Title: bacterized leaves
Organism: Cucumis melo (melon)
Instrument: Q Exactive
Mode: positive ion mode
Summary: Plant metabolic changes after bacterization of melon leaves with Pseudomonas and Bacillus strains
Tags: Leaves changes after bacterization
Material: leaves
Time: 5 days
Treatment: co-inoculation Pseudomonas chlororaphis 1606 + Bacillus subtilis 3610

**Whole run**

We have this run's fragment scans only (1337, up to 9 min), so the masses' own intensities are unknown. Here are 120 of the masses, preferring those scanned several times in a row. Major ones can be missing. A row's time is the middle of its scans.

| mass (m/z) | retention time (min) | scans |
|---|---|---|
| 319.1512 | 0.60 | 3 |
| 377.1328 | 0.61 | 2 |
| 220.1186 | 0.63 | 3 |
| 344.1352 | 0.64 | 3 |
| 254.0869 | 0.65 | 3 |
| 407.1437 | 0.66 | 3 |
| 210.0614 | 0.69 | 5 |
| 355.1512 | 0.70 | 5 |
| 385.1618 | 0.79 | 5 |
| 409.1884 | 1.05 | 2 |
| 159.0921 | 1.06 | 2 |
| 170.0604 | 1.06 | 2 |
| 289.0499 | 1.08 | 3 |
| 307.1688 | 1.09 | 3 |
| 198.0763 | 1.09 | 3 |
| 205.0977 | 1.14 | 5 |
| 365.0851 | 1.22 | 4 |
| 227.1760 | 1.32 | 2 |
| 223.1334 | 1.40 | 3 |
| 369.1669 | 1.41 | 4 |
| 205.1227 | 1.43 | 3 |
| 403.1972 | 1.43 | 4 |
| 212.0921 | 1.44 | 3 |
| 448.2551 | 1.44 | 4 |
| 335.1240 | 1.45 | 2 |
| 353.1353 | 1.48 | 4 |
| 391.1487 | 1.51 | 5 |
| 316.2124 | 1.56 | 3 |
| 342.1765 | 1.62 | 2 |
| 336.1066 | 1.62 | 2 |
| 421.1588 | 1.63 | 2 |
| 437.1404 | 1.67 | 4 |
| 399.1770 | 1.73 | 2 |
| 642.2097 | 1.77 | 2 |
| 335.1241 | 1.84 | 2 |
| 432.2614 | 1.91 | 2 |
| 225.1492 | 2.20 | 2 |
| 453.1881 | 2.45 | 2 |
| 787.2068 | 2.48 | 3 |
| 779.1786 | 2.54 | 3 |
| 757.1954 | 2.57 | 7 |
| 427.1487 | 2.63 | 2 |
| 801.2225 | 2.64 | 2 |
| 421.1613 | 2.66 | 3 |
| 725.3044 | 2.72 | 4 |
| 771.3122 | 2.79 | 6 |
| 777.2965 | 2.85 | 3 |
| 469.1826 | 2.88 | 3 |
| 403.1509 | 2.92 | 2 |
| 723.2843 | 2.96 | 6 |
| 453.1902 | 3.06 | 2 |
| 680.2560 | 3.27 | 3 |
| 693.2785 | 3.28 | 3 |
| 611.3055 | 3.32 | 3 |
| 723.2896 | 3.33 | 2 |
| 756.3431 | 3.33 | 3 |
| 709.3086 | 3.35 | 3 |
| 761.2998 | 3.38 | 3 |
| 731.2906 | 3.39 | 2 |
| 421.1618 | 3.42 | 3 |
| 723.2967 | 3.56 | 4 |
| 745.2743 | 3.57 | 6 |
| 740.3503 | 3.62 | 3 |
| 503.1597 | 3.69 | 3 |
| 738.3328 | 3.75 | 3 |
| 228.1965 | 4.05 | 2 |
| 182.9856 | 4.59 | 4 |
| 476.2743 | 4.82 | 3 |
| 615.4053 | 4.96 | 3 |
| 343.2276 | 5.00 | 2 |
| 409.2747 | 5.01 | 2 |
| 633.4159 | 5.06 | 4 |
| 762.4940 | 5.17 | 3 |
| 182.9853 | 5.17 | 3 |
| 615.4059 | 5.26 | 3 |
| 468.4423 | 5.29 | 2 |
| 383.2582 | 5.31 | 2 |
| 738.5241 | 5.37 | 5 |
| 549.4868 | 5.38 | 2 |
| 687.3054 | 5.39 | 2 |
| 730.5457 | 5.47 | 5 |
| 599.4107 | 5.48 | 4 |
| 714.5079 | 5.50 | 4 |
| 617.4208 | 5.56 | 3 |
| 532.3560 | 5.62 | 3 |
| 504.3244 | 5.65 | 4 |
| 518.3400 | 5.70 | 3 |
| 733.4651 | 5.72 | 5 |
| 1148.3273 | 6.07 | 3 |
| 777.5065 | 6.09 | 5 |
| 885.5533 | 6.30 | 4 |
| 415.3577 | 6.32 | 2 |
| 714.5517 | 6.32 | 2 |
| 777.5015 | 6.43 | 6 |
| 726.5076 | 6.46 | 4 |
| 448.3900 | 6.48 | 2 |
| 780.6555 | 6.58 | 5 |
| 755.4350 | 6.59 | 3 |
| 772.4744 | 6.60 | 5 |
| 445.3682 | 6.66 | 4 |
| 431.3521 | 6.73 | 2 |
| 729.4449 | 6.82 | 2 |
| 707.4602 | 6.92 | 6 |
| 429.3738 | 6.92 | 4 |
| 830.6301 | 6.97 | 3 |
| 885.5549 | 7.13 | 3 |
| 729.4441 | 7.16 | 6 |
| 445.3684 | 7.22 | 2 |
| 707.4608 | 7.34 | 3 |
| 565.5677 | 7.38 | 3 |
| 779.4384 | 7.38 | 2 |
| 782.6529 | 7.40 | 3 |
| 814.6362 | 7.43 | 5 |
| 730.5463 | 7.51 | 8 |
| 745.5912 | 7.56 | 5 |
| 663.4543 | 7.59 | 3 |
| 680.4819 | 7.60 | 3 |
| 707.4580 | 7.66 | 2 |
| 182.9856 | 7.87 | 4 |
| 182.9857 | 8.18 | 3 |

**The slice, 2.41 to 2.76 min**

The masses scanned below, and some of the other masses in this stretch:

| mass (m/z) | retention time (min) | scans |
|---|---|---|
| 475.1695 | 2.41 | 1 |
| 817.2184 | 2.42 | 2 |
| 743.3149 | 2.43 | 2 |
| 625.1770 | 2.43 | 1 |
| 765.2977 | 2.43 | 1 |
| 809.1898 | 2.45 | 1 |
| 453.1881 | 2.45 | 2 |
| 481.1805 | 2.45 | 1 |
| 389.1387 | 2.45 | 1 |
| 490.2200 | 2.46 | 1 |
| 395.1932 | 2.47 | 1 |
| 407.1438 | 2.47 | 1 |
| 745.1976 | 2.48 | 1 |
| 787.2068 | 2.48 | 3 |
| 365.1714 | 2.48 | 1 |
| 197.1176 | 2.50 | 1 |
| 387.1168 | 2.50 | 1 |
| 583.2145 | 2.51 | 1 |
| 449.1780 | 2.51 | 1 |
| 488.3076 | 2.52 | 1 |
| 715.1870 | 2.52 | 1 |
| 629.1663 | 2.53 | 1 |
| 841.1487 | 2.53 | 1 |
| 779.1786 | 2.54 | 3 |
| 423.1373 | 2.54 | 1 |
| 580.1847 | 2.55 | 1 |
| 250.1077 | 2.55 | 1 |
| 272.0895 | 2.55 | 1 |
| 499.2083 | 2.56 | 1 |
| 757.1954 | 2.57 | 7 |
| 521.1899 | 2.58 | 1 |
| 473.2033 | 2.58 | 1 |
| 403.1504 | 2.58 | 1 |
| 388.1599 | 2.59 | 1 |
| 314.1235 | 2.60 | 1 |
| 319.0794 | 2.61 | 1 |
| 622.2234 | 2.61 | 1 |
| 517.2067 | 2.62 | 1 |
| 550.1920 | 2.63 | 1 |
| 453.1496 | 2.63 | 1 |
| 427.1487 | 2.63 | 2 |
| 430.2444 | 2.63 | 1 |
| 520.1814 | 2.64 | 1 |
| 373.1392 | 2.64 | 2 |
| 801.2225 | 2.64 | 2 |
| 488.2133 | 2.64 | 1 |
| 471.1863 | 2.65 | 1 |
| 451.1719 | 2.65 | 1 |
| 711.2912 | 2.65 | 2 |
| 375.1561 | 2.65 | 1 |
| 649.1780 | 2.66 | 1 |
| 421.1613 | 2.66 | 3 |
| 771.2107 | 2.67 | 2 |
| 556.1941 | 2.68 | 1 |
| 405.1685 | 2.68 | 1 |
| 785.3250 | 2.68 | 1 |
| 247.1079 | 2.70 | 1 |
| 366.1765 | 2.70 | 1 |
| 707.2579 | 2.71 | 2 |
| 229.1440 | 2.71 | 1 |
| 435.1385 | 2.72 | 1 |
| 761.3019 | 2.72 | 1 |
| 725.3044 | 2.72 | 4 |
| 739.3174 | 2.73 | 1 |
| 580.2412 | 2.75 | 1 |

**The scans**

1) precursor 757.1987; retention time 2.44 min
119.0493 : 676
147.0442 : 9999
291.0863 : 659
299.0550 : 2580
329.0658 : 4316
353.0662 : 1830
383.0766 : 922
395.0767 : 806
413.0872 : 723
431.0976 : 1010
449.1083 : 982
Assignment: [M+H]+ of C36H36O18: Isoorientin 2''-[p-coumaroyl-(->6)-glucoside], O=C(C=Cc1ccc(O)cc1)OCC1OC(OC2C(c3c(O)cc4oc(-c5ccc(O)c(O)c5)cc(=O)c4c3O)OC(CO)C(O)C2O)C(O)C(O)C1O, or an isomer much like it. Estimated probability 0.99. Likely class: Flavonoids.
Ranked candidates for C36H36O18 [M+H]+:
- Isoorientin 2''-[p-coumaroyl-(->6)-glucoside], O=C(C=Cc1ccc(O)cc1)OCC1OC(OC2C(c3c(O)cc4oc(-c5ccc(O)c(O)c5)cc(=O)c4c3O)OC(CO)C(O)C2O)C(O)C(O)C1O: 0.10
- O=C(C=Cc1ccc(O)cc1)OCC1OC(Oc2cc3oc(-c4ccc(O)c(O)c4)cc(=O)c3c(O)c2C2OC(CO)C(O)C(O)C2O)C(O)C(O)C1O (in silico): 0.07
- none of these: 0.83
Peak assignments:
- 119.0493 C8H7O+
- 147.0442 C9H7O2+
- 291.0863 C15H15O6+
- 299.0550 C16H11O6+
- 329.0658 C17H13O7+
- 353.0662 C19H13O7+
- 383.0766 C20H15O8+
- 395.0767 C21H15O8+
- 413.0872 C21H17O9+
- 431.0976 C21H19O10+
- 449.1083 C21H21O11+

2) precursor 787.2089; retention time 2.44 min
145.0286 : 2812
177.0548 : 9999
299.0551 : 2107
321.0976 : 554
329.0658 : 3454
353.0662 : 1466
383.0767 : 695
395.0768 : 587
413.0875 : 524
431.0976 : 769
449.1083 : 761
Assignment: [M+H]+ of C37H38O19: COc1cc(C=CC(=O)OCC2OC(OC3C(c4c(O)cc5oc(-c6ccc(O)c(O)c6)cc(=O)c5c4O)OC(CO)C(O)C3O)C(O)C(O)C2O)ccc1O, or an isomer much like it. Estimated probability 0.99.
Ranked candidates for C37H38O19 [M+H]+:
- COc1cc(C=CC(=O)OCC2OC(OC3C(c4c(O)cc5oc(-c6ccc(O)c(O)c6)cc(=O)c5c4O)OC(CO)C(O)C3O)C(O)C(O)C2O)ccc1O: 0.19
- 7-O-(6-feruoylglucosyl)isoorientin, COc1cc(C=CC(=O)OCC2OC(Oc3cc4oc(-c5ccc(O)c(O)c5)cc(=O)c4c(O)c3C3OC(CO)C(O)C(O)C3O)C(O)C(O)C2O)ccc1O: 0.08
- none of these: 0.73
Peak assignments:
- 145.0286 C9H5O2+
- 177.0548 C10H9O3+
- 299.0551 C16H11O6+
- 321.0976 C16H17O7+
- 329.0658 C17H13O7+
- 353.0662 C19H13O7+
- 383.0767 C20H15O8+
- 395.0768 C21H15O8+
- 413.0875 C21H17O9+
- 431.0976 C21H19O10+
- 449.1083 C21H21O11+

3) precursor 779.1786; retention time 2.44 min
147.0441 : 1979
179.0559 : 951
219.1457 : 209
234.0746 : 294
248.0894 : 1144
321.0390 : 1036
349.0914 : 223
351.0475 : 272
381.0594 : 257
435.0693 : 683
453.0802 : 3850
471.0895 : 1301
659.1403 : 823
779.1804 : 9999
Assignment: Comes out with scan 1, and together they fit one molecule, C36H36O18, as [M+H]+ there and [M+Na]+ here. [M+Na]+ of C36H36O18: Isoorientin 2''-[p-coumaroyl-(->6)-glucoside], O=C(C=Cc1ccc(O)cc1)OCC1OC(OC2C(c3c(O)cc4oc(-c5ccc(O)c(O)c5)cc(=O)c4c3O)OC(CO)C(O)C2O)C(O)C(O)C1O, or an isomer much like it. Estimated probability 0.94. Likely class: Flavonoids.
Ranked candidates for C36H36O18 [M+Na]+:
- Isoorientin 2''-[p-coumaroyl-(->6)-glucoside], O=C(C=Cc1ccc(O)cc1)OCC1OC(OC2C(c3c(O)cc4oc(-c5ccc(O)c(O)c5)cc(=O)c4c3O)OC(CO)C(O)C2O)C(O)C(O)C1O: 0.25
- none of these: 0.75
Peak assignments:
- 147.0441 C9H7O2+
- 179.0559 C6H11O6+
- 351.0475 C17H12NaO7+
- 435.0693 C21H16NaO9+
- 453.0802 C21H18NaO10+
- 471.0895 C21H20NaO11+
- 779.1804 C36H36NaO18+ precursor

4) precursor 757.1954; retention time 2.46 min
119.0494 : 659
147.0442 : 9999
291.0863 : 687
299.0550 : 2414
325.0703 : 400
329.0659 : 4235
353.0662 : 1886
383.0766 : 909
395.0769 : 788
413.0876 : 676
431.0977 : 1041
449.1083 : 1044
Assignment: [M+H]+ of C36H36O18: Isoorientin 2''-[p-coumaroyl-(->6)-glucoside], O=C(C=Cc1ccc(O)cc1)OCC1OC(OC2C(c3c(O)cc4oc(-c5ccc(O)c(O)c5)cc(=O)c4c3O)OC(CO)C(O)C2O)C(O)C(O)C1O, or an isomer much like it. Estimated probability 0.99. Likely class: Flavonoids.
Ranked candidates for C36H36O18 [M+H]+:
- Isoorientin 2''-[p-coumaroyl-(->6)-glucoside], O=C(C=Cc1ccc(O)cc1)OCC1OC(OC2C(c3c(O)cc4oc(-c5ccc(O)c(O)c5)cc(=O)c4c3O)OC(CO)C(O)C2O)C(O)C(O)C1O: 0.10
- O=C(C=Cc1ccc(O)cc1)OCC1OC(Oc2cc3oc(-c4ccc(O)c(O)c4)cc(=O)c3c(O)c2C2OC(CO)C(O)C(O)C2O)C(O)C(O)C1O (in silico): 0.07
- none of these: 0.83
Peak assignments:
- 119.0494 C8H7O+
- 147.0442 C9H7O2+
- 291.0863 C15H15O6+
- 299.0550 C16H11O6+
- 325.0703 C18H13O6+
- 329.0659 C17H13O7+
- 353.0662 C19H13O7+
- 383.0766 C20H15O8+
- 395.0769 C21H15O8+
- 413.0876 C21H17O9+
- 431.0977 C21H19O10+
- 449.1083 C21H21O11+

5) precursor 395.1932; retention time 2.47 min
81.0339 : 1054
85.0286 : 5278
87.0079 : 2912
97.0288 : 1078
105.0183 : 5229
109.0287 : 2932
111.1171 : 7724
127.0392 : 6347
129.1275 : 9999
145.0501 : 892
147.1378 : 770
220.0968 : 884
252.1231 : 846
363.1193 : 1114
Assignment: C17H31O10+; most likely C17H30O10 as [M+H]+. No structure assigned. Estimated probability 0.96. Likely class: Fatty Acyls.
Peak assignments:
- 81.0339 C5H5O+
- 85.0286 C4H5O2+
- 87.0079 C3H3O3+
- 97.0288 C5H5O2+
- 105.0183 C3H5O4+
- 109.0287 C6H5O2+
- 111.1171 C8H15+
- 127.0392 C6H7O3+
- 129.1275 C8H17O+
- 145.0501 C6H9O4+
- 147.1378 C8H19O2+

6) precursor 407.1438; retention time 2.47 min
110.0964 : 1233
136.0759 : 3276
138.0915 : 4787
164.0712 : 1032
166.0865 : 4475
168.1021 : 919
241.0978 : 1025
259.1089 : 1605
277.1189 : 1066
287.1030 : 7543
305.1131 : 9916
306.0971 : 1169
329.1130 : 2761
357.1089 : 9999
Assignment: Formula candidates: C20H24FN2O4S+, score 0.68; C19H23N2O8+, score 0.29. Top candidate: [M+H]+ of C20H23FN2O4S. Under C20H24FN2O4S+: assigned product ions: 357.1089 C19H18FN2O2S+, 329.1130 C18H18FN2OS+, 306.0971 C16H17FNO2S+, 305.1131 C16H18FN2OS+, 277.1189 C14H17N2O4+, 168.1021 C9H14NO2+, 166.0865 C9H12NO2+, 138.0915 C8H12NO+, 136.0759 C8H10NO+, 110.0964 C7H12N+.

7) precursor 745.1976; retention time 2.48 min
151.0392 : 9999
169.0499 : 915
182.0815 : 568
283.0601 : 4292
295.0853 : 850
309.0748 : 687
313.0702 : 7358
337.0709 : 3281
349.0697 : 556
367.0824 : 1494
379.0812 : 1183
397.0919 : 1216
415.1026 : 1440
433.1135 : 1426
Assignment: C35H37O18+; most likely C35H36O18 as [M+H]+. No structure assigned. Estimated probability 0.99. Likely class: Flavonoids.
Ranked candidates for C35H36O18 [M+H]+:
- COc1cc(C(=O)OCC2OC(OC3C(c4c(O)cc5oc(-c6ccc(O)cc6)cc(=O)c5c4O)OC(CO)C(O)C3O)C(O)C(O)C2O)ccc1O (in silico): 0.10
- none of these: 0.90
Peak assignments:
- 151.0392 C8H7O3+
- 169.0499 C8H9O4+
- 283.0601 C16H11O5+
- 309.0748 C18H13O5+
- 313.0702 C17H13O6+
- 337.0709 C19H13O6+
- 349.0697 C20H13O6+
- 367.0824 C20H15O7+
- 379.0812 C21H15O7+
- 397.0919 C21H17O8+
- 415.1026 C21H19O9+
- 433.1135 C21H21O10+

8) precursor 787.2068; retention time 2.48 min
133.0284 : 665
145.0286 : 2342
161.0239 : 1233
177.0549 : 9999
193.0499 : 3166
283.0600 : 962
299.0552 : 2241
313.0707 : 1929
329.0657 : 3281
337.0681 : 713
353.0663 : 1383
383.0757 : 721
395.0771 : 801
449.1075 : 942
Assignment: [M+H]+ of C37H38O19; probably COc1cc(C=CC(=O)OCC2OC(OC3C(c4c(O)cc5oc(-c6ccc(O)c(O)c6)cc(=O)c5c4O)OC(CO)C(O)C3O)C(O)C(O)C2O)ccc1O or a near isomer. Estimated probability 0.83.
Peak assignments:
- 133.0284 C8H5O2+
- 145.0286 C9H5O2+
- 161.0239 C9H5O3+
- 177.0549 C10H9O3+
- 193.0499 C10H9O4+
- 283.0600 C16H11O5+
- 299.0552 C16H11O6+
- 313.0707 C17H13O6+
- 329.0657 C17H13O7+
- 353.0663 C19H13O7+
- 383.0757 C20H15O8+
- 395.0771 C21H15O8+
- 449.1075 C21H21O11+

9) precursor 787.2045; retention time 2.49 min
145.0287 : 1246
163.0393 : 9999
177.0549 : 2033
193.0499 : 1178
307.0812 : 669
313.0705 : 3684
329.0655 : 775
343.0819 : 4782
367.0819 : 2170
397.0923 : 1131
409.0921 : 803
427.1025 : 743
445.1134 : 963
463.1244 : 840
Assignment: C37H39O19+; most likely C37H38O19 as [M+H]+. No structure assigned. Estimated probability 0.99. Likely class: Flavonoids.
Ranked candidates for C37H38O19 [M+H]+:
- COc1cc(-c2cc(=O)c3c(O)c(C4OC(CO)C(O)C(O)C4OC4OC(COC(=O)C=Cc5ccc(O)c(O)c5)C(O)C(O)C4O)c(O)cc3o2)ccc1O (in silico): 0.09
- COc1cc2oc(-c3ccc(O)c(O)c3)cc(=O)c2c(O)c1C1OC(CO)C(O)C(O)C1OC1OC(COC(=O)C=Cc2ccc(O)c(O)c2)C(O)C(O)C1O (in silico): 0.06
- none of these: 0.85
Peak assignments:
- 145.0287 C9H5O2+
- 163.0393 C9H7O3+
- 177.0549 C10H9O3+
- 193.0499 C10H9O4+
- 307.0812 C15H15O7+
- 313.0705 C17H13O6+
- 329.0655 C17H13O7+
- 343.0819 C18H15O7+
- 367.0819 C20H15O7+
- 397.0923 C21H17O8+
- 409.0921 C22H17O8+
- 427.1025 C22H19O9+
- 445.1134 C22H21O10+
- 463.1244 C22H23O11+

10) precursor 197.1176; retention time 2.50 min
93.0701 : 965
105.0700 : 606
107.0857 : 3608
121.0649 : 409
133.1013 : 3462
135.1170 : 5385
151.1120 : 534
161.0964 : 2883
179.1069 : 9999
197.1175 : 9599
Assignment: [M+H]+ of Loliolide (C11H16O3); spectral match. CC1(C)CC(O)CC2(C)OC(=O)C=C12 A positional isomer or stereoisomer could give the same spectrum. Class: Organoheterocyclic compounds / Benzofurans.
Peak assignments:
- 93.0701 C7H9+ (loss of C4H8O3)
- 105.0700 C8H9+ (loss of C3H8O3)
- 107.0857 C8H11+ (loss of C3H6O3)
- 121.0649 C8H9O+ (loss of C3H8O2)
- 133.1013 C10H13+ (loss of CH2O2 + H2O)
- 135.1170 C10H15+ (loss of CH2O3)
- 151.1120 C10H15O+ (loss of CH2O2)
- 161.0964 C11H13O+ (loss of 2 H2O)
- 179.1069 C11H15O2+ (loss of H2O)
- 197.1175 C11H17O3+ precursor

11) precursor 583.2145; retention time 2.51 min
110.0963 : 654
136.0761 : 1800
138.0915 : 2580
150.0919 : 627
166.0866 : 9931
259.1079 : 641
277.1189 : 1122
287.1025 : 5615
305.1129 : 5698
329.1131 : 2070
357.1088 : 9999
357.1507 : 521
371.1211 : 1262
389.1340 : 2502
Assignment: Formula candidates: C26H35N2O13+, score 0.43. Low-mass fragments fit 150.0919 C9H12NO+, 138.0915 C8H12NO+, 136.0761 C8H10NO+, 110.0963 C7H12N+.

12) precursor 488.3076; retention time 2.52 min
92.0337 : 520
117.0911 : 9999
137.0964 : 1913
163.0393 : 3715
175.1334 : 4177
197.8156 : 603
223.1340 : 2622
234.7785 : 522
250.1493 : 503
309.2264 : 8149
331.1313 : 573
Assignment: C21H46NO11+; most likely C21H42O11 as [M+NH4]+. No structure assigned. Estimated probability 0.95.
Ranked candidates for C21H42O11 [M+NH4]+:
- CC(O)COC(C)COC(C)COC(C)COC(C)COC1OC(CO)C(O)C(O)C1O (in silico): 0.09
- CC(CO)OCC(C)OCC(C)OCC(C)OCC(C)OC1OC(CO)C(O)C(O)C1O (in silico): 0.09
- none of these: 0.82
Peak assignments:
- 117.0911 C6H13O2+
- 137.0964 C9H13O+
- 163.0393 C9H7O3+
- 175.1334 C9H19O3+
- 223.1340 C13H19O3+
- 309.2264 C15H33O6+ (loss of C6H13NO5)

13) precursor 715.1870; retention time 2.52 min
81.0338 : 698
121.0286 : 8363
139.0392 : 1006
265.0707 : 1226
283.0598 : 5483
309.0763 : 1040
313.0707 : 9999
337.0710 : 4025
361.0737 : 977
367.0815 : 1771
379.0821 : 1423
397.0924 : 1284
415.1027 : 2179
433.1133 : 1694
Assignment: C34H35O17+; most likely C34H34O17 as [M+H]+. No structure assigned. Estimated probability 0.99. Likely class: Flavonoids.
Ranked candidates for C34H34O17 [M+H]+:
- O=C(OCC1OC(OC2C(c3c(O)cc4oc(-c5ccc(O)cc5)cc(=O)c4c3O)OC(CO)C(O)C2O)C(O)C(O)C1O)c1ccc(O)cc1 (in silico): 0.15
- O=C(OCC1OC(Oc2cc3oc(-c4ccc(O)cc4)cc(=O)c3c(O)c2C2OC(CO)C(O)C(O)C2O)C(O)C(O)C1O)c1ccc(O)cc1 (in silico): 0.06
- none of these: 0.79
Peak assignments:
- 81.0338 C5H5O+
- 121.0286 C7H5O2+
- 139.0392 C7H7O3+
- 265.0707 C13H13O6+
- 283.0598 C16H11O5+
- 309.0763 C18H13O5+
- 313.0707 C17H13O6+
- 337.0710 C19H13O6+
- 367.0815 C20H15O7+
- 379.0821 C21H15O7+
- 397.0924 C21H17O8+
- 415.1027 C21H19O9+
- 433.1133 C21H21O10+

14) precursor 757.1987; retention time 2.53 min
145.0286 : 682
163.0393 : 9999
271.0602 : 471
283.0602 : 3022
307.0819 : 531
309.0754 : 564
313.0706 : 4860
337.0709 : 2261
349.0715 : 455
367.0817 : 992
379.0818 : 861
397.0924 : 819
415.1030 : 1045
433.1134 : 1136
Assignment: Tentatively O=C(C=Cc1ccc(O)c(O)c1)OCC1OC(OC2C(c3c(O)cc4oc(-c5ccc(O)cc5)cc(=O)c4c3O)OC(CO)C(O)C2O)C(O)C(O)C1O or a related isomer (C36H36O18, [M+H]+). Estimated probability 0.53. Likely class: Flavonoids.
Ranked candidates for C36H36O18 [M+H]+:
- O=C(C=Cc1ccc(O)c(O)c1)OCC1OC(OC2C(c3c(O)cc4oc(-c5ccc(O)cc5)cc(=O)c4c3O)OC(CO)C(O)C2O)C(O)C(O)C1O: 0.23
- Isovitexin 7-O-(6'''-caffeoyl)-glucopyranoside, O=C(C=Cc1ccc(O)c(O)c1)OCC1OC(Oc2cc3oc(-c4ccc(O)cc4)cc(=O)c3c(O)c2C2OC(CO)C(O)C(O)C2O)C(O)C(O)C1O: 0.08
- none of these: 0.69
Peak assignments:
- 145.0286 C9H5O2+
- 163.0393 C9H7O3+
- 271.0602 C15H11O5+
- 283.0602 C16H11O5+
- 307.0819 C15H15O7+
- 309.0754 C18H13O5+
- 313.0706 C17H13O6+
- 337.0709 C19H13O6+
- 349.0715 C20H13O6+
- 367.0817 C20H15O7+
- 379.0818 C21H15O7+
- 397.0924 C21H17O8+
- 415.1030 C21H19O9+
- 433.1134 C21H21O10+

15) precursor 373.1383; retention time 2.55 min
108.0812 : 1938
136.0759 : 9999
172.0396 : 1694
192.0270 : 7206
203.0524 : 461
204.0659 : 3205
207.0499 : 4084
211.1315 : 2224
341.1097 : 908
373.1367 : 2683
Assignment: Tentative composition C19H21N2O6+. This scan alone may not settle the call. Estimated probability 0.67.
Peak assignments:
- 108.0812 C7H10N+
- 136.0759 C8H10NO+
- 172.0396 C10H6NO2+
- 204.0659 C11H10NO3+ (loss of C8H11NO3)
- 373.1367 C19H21N2O6+ precursor

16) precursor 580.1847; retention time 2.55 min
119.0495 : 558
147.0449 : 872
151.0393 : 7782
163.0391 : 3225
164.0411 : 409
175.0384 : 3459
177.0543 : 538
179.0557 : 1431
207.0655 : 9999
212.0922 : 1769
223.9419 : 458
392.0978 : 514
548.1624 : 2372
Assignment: Tentative composition C23H34NO16+. Estimated probability 0.51.
Peak assignments:
- 119.0495 C8H7O+
- 147.0449 C9H7O2+
- 151.0393 C8H7O3+
- 163.0391 C9H7O3+
- 175.0384 C10H7O3+
- 177.0543 C10H9O3+
- 179.0557 C6H11O6+
- 207.0655 C11H11O4+
- 212.0922 C10H14NO4+
- 548.1624 C22H30NO15+ (loss of CH4O)

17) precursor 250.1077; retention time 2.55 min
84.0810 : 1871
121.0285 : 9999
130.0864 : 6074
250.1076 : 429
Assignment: C13H16NO4+; most likely C13H15NO4 as [M+H]+. No structure assigned. Estimated probability 0.98.
Ranked candidates for C13H15NO4 [M+H]+:
- 1-(4-hydroxybenzoyl)piperidine-2-carboxylic acid, O=C(O)C1CCCCN1C(=O)c1ccc(O)cc1: 0.12
- 1-(4-hydroxybenzoyl)-2-methylpyrrolidine-2-carboxylic acid, CC1(C(=O)O)CCCN1C(=O)c1ccc(O)cc1: 0.05
- none of these: 0.83
Peak assignments:
- 84.0810 C5H10N+ (loss of C8H6O4)
- 121.0285 C7H5O2+ (loss of C6H11NO2)
- 130.0864 C6H12NO2+ (loss of C7H4O2)
- 250.1076 C13H16NO4+ precursor

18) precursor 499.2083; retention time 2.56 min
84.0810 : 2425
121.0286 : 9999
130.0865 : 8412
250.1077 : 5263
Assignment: Comes out with scan 17, and the two masses fit one molecule, C13H15NO4, as [M+H]+ there and [2M+H]+ here. So this ion is probably C26H31N2O8+.
Peak assignments:
- 84.0810 C5H10N+
- 121.0286 C7H5O2+
- 130.0865 C6H12NO2+
- 250.1077 C13H16NO4+

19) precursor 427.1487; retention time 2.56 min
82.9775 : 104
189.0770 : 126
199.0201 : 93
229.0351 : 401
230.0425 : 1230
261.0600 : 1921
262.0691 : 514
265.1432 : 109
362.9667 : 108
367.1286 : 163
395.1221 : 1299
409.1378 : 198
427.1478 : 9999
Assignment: Formula candidates: C20H24N2NaO7+, score 0.46; C20H22F3N2O5+, score 0.10. Neutral losses: H2O to 409.1378, CH4O to 395.1221.

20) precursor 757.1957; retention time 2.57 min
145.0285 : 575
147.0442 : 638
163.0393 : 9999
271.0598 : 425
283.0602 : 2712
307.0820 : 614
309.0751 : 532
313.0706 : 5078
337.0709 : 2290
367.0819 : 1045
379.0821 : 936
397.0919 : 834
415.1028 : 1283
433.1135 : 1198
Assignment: Tentatively O=C(C=Cc1ccc(O)c(O)c1)OCC1OC(OC2C(c3c(O)cc4oc(-c5ccc(O)cc5)cc(=O)c4c3O)OC(CO)C(O)C2O)C(O)C(O)C1O or a related isomer (C36H36O18, [M+H]+). Estimated probability 0.53. Likely class: Flavonoids.
Ranked candidates for C36H36O18 [M+H]+:
- O=C(C=Cc1ccc(O)c(O)c1)OCC1OC(OC2C(c3c(O)cc4oc(-c5ccc(O)cc5)cc(=O)c4c3O)OC(CO)C(O)C2O)C(O)C(O)C1O: 0.23
- Isovitexin 7-O-(6'''-caffeoyl)-glucopyranoside, O=C(C=Cc1ccc(O)c(O)c1)OCC1OC(Oc2cc3oc(-c4ccc(O)cc4)cc(=O)c3c(O)c2C2OC(CO)C(O)C(O)C2O)C(O)C(O)C1O: 0.08
- none of these: 0.69
Peak assignments:
- 145.0285 C9H5O2+
- 147.0442 C9H7O2+
- 163.0393 C9H7O3+
- 271.0598 C15H11O5+
- 283.0602 C16H11O5+
- 307.0820 C15H15O7+
- 309.0751 C18H13O5+
- 313.0706 C17H13O6+
- 337.0709 C19H13O6+
- 367.0819 C20H15O7+
- 379.0821 C21H15O7+
- 397.0919 C21H17O8+
- 415.1028 C21H19O9+
- 433.1135 C21H21O10+

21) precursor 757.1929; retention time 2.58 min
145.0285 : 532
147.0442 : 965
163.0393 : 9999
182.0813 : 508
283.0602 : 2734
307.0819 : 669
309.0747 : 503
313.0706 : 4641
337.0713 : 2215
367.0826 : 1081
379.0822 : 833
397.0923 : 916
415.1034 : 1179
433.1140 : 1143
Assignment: Formula candidates: C24H42N2O23P+, score 0.61; C43H33O13+, score 0.32. Top candidate: [M+H]+ of C24H41N2O23P. Under C24H42N2O23P+: peaks explained: 433.1140 C21H21O10+, 397.0923 C21H17O8+, 337.0713 C19H13O6+, 313.0706 C17H13O6+, 309.0747 C11H18O8P+, 307.0819 C15H15O7+, 283.0602 C16H11O5+, 182.0813 C9H12NO3+, 163.0393 C9H7O3+, 147.0442 C9H7O2+, 145.0285 C9H5O2+.

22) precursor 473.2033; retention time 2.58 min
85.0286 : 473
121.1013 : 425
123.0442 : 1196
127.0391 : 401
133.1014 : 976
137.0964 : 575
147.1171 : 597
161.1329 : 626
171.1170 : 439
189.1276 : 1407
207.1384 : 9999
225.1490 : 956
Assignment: Composition C22H33O11+; not identified further. Estimated probability 0.99.
Peak assignments:
- 85.0286 C4H5O2+
- 121.1013 C9H13+
- 123.0442 C7H7O2+
- 127.0391 C6H7O3+
- 133.1014 C10H13+
- 137.0964 C9H13O+
- 147.1171 C11H15+
- 161.1329 C12H17+
- 171.1170 C13H15+
- 189.1276 C13H17O+
- 207.1384 C13H19O2+
- 225.1490 C13H21O3+

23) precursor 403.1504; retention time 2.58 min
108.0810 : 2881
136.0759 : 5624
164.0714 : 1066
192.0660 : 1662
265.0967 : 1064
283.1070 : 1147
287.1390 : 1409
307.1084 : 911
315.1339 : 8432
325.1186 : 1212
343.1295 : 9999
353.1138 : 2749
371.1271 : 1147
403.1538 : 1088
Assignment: C20H23N2O7+; most likely C20H22N2O7 as [M+H]+. No structure assigned. Estimated probability 0.72.
Peak assignments:
- 108.0810 C7H10N+
- 136.0759 C8H10NO+
- 164.0714 C9H10NO2+
- 192.0660 C10H10NO3+
- 265.0967 C16H13N2O2+ (loss of C4H10O5)
- 283.1070 C16H15N2O3+ (loss of C4H8O4)
- 287.1390 C16H19N2O3+ (loss of C4H4O4)
- 307.1084 C18H15N2O3+
- 315.1339 C17H19N2O4+ (loss of C3H4O3)
- 325.1186 C18H17N2O4+ (loss of C2H6O3)
- 343.1295 C18H19N2O5+ (loss of C2H4O2)
- 353.1138 C19H17N2O5+
- 403.1538 C20H23N2O7+ precursor

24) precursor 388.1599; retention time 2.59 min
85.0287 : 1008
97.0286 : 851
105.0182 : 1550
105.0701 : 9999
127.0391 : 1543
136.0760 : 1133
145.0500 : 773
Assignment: C17H26NO9+; most likely C17H22O9 as [M+NH4]+. No structure assigned. Estimated probability 0.97.
Ranked candidates for C17H22O9 [M+NH4]+:
- CC(OC1OC(COC(=O)CC(=O)O)C(O)C(O)C1O)c1ccccc1 (in silico): 0.19
- O=C(O)CC(=O)OCC1OC(OCCc2ccccc2)C(O)C(O)C1O (in silico): 0.03
- none of these: 0.78
Peak assignments:
- 85.0287 C4H5O2+
- 97.0286 C5H5O2+
- 105.0182 C3H5O4+
- 105.0701 C8H9+
- 127.0391 C6H7O3+
- 145.0500 C6H9O4+

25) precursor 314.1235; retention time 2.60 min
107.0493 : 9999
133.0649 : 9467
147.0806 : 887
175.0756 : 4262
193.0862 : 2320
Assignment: Composition C14H20NO7+; not identified further. Estimated probability 0.94.
Peak assignments:
- 107.0493 C7H7O+
- 133.0649 C9H9O+ (loss of C5H11NO6)
- 147.0806 C10H11O+ (loss of C4H9NO6)
- 175.0756 C11H11O2+ (loss of C3H9NO5)
- 193.0862 C11H13O3+ (loss of C3H7NO4)

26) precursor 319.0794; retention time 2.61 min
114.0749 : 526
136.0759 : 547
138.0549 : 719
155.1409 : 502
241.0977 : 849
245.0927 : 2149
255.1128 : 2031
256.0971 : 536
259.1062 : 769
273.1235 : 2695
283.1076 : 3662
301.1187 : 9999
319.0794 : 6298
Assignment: Composition C14H16NaO7+; not identified further. This ion alone may not settle the call. Much of the strong signal is not assigned to this ion.

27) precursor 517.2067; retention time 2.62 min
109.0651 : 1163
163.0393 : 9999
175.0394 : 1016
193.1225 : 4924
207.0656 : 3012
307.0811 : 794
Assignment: Composition C27H33O10+; not identified further. Estimated probability 0.99.
Peak assignments:
- 109.0651 C7H9O+
- 163.0393 C9H7O3+
- 175.0394 C10H7O3+
- 193.1225 C12H17O2+
- 207.0656 C11H11O4+
- 307.0811 C15H15O7+

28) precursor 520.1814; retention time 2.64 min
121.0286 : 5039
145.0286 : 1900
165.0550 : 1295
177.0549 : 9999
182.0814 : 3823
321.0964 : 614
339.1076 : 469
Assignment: C25H30NO11+; most likely C25H29NO11 as [M+H]+. No structure assigned. Estimated probability 0.98. Likely class: Cinnamic acids and derivatives.
Peak assignments:
- 121.0286 C7H5O2+
- 145.0286 C9H5O2+
- 165.0550 C9H9O3+
- 177.0549 C10H9O3+
- 182.0814 C9H12NO3+
- 321.0964 C16H17O7+ (loss of C9H13NO4)
- 339.1076 C16H19O8+ (loss of C9H11NO3)

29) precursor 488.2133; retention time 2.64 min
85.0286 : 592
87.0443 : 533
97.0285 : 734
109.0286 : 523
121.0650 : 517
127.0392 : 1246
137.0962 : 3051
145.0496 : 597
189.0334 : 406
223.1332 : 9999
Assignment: C22H34NO11+; most likely C22H30O11 as [M+NH4]+. No structure assigned. Estimated probability 0.97.
Peak assignments:
- 85.0286 C4H5O2+
- 87.0443 C4H7O2+
- 97.0285 C5H5O2+
- 109.0286 C6H5O2+
- 121.0650 C8H9O+
- 127.0392 C6H7O3+
- 137.0962 C9H13O+
- 145.0496 C6H9O4+
- 223.1332 C13H19O3+

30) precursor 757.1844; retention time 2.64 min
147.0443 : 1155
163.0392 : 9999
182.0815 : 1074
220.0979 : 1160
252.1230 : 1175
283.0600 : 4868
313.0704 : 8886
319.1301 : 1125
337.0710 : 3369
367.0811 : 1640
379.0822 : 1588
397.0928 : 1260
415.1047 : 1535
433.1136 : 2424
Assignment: C24H41N2O23S+ fits the precursor's mass; [M+H]+ of C24H40N2O23S. Structure not assigned.
Peak assignments:
- 147.0443 C9H7O2+
- 163.0392 C9H7O3+
- 182.0815 C9H12NO3+
- 220.0979 C12H14NO3+
- 252.1230 C13H18NO4+
- 319.1301 C16H19N2O5+

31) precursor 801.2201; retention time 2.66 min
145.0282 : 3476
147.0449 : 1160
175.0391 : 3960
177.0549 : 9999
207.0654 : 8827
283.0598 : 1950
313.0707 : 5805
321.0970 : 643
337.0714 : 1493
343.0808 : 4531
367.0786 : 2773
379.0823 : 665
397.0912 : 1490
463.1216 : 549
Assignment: Tentatively 6'''-O-Sinapoylsaponarin, COc1cc(C=CC(=O)OCC2OC(Oc3cc4oc(-c5ccc(O)cc5)cc(=O)c4c(O)c3C3OC(CO)C(O)C(O)C3O)C(O)C(O)C2O)cc(OC)c1O or a related isomer (C38H40O19, [M+H]+). Estimated probability 0.52.
Ranked candidates for C38H40O19 [M+H]+:
- 6'''-O-Sinapoylsaponarin, COc1cc(C=CC(=O)OCC2OC(Oc3cc4oc(-c5ccc(O)cc5)cc(=O)c4c(O)c3C3OC(CO)C(O)C(O)C3O)C(O)C(O)C2O)cc(OC)c1O: 0.14
- 2''-O-(6-sinapoylglucosyl)isovitexin, COc1cc(C=CC(=O)OCC2OC(OC3C(c4c(O)cc5oc(-c6ccc(O)cc6)cc(=O)c5c4O)OC(CO)C(O)C3O)C(O)C(O)C2O)cc(OC)c1O: 0.09
- none of these: 0.77
Peak assignments:
- 145.0282 C9H5O2+
- 147.0449 C9H7O2+
- 175.0391 C10H7O3+
- 177.0549 C10H9O3+
- 207.0654 C11H11O4+
- 283.0598 C16H11O5+
- 313.0707 C17H13O6+
- 321.0970 C16H17O7+
- 337.0714 C19H13O6+
- 343.0808 C18H15O7+
- 379.0823 C21H15O7+
- 397.0912 C21H17O8+

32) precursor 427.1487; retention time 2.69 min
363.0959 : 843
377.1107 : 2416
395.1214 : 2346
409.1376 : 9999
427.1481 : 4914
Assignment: Tentative composition C20H22F3N2O5+. Estimated probability 0.54.
Ranked candidates for C20H21F3N2O5 [M+H]+:
- COc1c(N2CCC(C(O)C(F)F)C2)c(F)cc2c(=O)c(C(=O)O)cn(C3CC3)c12: 0.16
- none of these: 0.84
Peak assignments:
- 363.0959 C18H14F3N2O3+
- 377.1107 C19H16F3N2O3+
- 395.1214 C19H18F3N2O4+ (loss of CH4O)
- 409.1376 C20H20F3N2O4+ (loss of H2O)
- 427.1481 C20H22F3N2O5+ precursor

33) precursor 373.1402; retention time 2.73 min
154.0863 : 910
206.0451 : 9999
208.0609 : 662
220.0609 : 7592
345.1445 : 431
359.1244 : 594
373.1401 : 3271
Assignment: Tentative composition C19H21N2O6+. Estimated probability 0.83.
Peak assignments:
- 154.0863 C8H12NO2+
- 206.0451 C10H8NO4+ (loss of C9H13NO2)
- 208.0609 C10H10NO4+ (loss of C9H11NO2)
- 220.0609 C11H10NO4+ (loss of C8H11NO2)
- 345.1445 C18H21N2O5+ (loss of CO)
- 359.1244 C18H19N2O6+ (loss of CH2)
- 373.1401 C19H21N2O6+ precursor

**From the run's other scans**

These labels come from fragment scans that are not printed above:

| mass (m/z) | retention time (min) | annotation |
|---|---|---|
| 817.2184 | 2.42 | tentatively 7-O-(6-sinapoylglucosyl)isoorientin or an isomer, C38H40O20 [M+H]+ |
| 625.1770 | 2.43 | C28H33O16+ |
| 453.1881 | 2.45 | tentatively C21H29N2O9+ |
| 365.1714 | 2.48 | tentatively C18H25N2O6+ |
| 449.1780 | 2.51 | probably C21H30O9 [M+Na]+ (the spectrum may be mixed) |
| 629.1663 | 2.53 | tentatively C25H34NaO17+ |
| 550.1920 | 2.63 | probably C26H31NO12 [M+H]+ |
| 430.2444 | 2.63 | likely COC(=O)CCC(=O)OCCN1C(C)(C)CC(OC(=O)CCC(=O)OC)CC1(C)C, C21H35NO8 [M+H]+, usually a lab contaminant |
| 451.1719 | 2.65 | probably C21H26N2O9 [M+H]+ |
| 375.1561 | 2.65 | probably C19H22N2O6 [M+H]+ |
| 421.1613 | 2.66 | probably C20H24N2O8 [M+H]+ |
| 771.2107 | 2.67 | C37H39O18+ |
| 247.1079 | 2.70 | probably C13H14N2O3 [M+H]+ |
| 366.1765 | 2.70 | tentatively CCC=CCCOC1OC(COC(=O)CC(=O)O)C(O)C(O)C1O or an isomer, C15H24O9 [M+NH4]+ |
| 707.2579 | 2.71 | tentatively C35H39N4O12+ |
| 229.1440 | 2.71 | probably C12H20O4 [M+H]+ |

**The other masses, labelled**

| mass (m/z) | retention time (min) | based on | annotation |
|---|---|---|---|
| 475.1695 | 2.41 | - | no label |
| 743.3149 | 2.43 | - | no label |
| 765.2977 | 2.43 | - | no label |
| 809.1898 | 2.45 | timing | probably [M+Na]+ of the molecule that gives 787.2068 (C37H38O19) |
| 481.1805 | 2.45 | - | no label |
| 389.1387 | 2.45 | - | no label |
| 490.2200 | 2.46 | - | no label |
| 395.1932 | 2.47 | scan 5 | probably C17H30O10 [M+H]+ |
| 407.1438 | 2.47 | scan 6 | no label |
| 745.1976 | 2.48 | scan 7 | probably C35H36O18 [M+H]+ |
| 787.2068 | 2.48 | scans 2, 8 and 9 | COc1cc(C=CC(=O)OCC2OC(OC3C(c4c(O)cc5oc(-c6ccc(O)c(O)c6)cc(=O)c5c4O)OC(CO)C(O)C3O)C(O)C(O)C2O)ccc1O or an isomer, C37H38O19 [M+H]+ |
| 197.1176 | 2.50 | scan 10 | putatively Loliolide, C11H16O3 [M+H]+ |
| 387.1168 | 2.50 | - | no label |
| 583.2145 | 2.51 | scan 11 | no label |
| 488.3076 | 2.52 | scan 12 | probably C21H42O11 [M+NH4]+ |
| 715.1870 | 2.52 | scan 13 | probably C34H34O17 [M+H]+ |
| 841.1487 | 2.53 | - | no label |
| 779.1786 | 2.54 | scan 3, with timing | probably [M+Na]+ of the molecule that gives 757.1954 (C36H36O18) |
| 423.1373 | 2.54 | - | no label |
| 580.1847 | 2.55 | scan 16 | tentatively C23H34NO16+ |
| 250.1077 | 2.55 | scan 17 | probably C13H15NO4 [M+H]+ |
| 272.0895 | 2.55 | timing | probably [M+Na]+ of the molecule that gives 250.1077 (C13H15NO4) |
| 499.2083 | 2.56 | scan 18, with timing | probably [2M+H]+ of the molecule that gives 250.1077 (C13H15NO4) |
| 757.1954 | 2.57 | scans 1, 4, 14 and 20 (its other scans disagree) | Isoorientin 2''-[p-coumaroyl-(->6)-glucoside] or an isomer, C36H36O18 [M+H]+ |
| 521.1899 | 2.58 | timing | probably [2M+Na]+ of the molecule that gives 250.1077 (C13H15NO4) |
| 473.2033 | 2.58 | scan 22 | C22H33O11+ |
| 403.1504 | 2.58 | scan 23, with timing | probably [M+H-H2O]+ of the molecule that gives 421.1613 (C20H24N2O8) |
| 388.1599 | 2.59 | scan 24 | probably C17H22O9 [M+NH4]+ |
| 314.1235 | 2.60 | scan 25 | C14H20NO7+ |
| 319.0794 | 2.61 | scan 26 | probably C14H16NaO7+ (the spectrum may be mixed) |
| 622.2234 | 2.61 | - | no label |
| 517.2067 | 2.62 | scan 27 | C27H33O10+ |
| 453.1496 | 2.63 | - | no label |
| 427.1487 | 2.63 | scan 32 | tentatively C20H22F3N2O5+ |
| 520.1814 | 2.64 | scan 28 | probably C25H29NO11 [M+H]+ |
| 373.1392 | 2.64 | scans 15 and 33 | tentatively C19H21N2O6+ |
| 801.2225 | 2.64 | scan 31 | tentatively 6'''-O-Sinapoylsaponarin or an isomer, C38H40O19 [M+H]+ |
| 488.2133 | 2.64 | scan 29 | probably C22H30O11 [M+NH4]+ |
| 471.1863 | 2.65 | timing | probably [M+H]+ of the molecule that gives 488.2133 (C22H30O11) |
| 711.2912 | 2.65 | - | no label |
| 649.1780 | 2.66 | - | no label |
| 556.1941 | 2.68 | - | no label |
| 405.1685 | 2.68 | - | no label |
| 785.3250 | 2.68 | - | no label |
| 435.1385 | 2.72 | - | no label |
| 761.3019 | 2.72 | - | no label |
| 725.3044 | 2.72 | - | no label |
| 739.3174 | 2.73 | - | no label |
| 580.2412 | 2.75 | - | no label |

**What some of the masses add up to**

- At 2.48 min, 2 masses probably come from one molecule, COc1cc(C=CC(=O)OCC2OC(OC3C(c4c(O)cc5oc(-c6ccc(O)c(O)c6)cc(=O)c5c4O)OC(CO)C(O)C3O)C(O)C(O)C2O)ccc1O or an isomer (C37H38O19): 787.2068 [M+H]+ and 809.1898 [M+Na]+.
- At 2.55 min, 4 masses probably come from one molecule, C13H15NO4: 250.1077 [M+H]+, 272.0895 [M+Na]+, 499.2083 [2M+H]+ and 521.1899 [2M+Na]+.
- At 2.57 min, 2 masses probably come from one molecule, Isoorientin 2''-[p-coumaroyl-(->6)-glucoside] or an isomer (C36H36O18): 757.1954 [M+H]+ and 779.1786 [M+Na]+.
- At 2.64 min, 2 masses probably come from one molecule, C22H30O11: 488.2133 [M+NH4]+ and 471.1863 [M+H]+.
- At 2.66 min, 2 masses probably come from one molecule, C20H24N2O8: 421.1613 [M+H]+ and 403.1504 [M+H-H2O]+.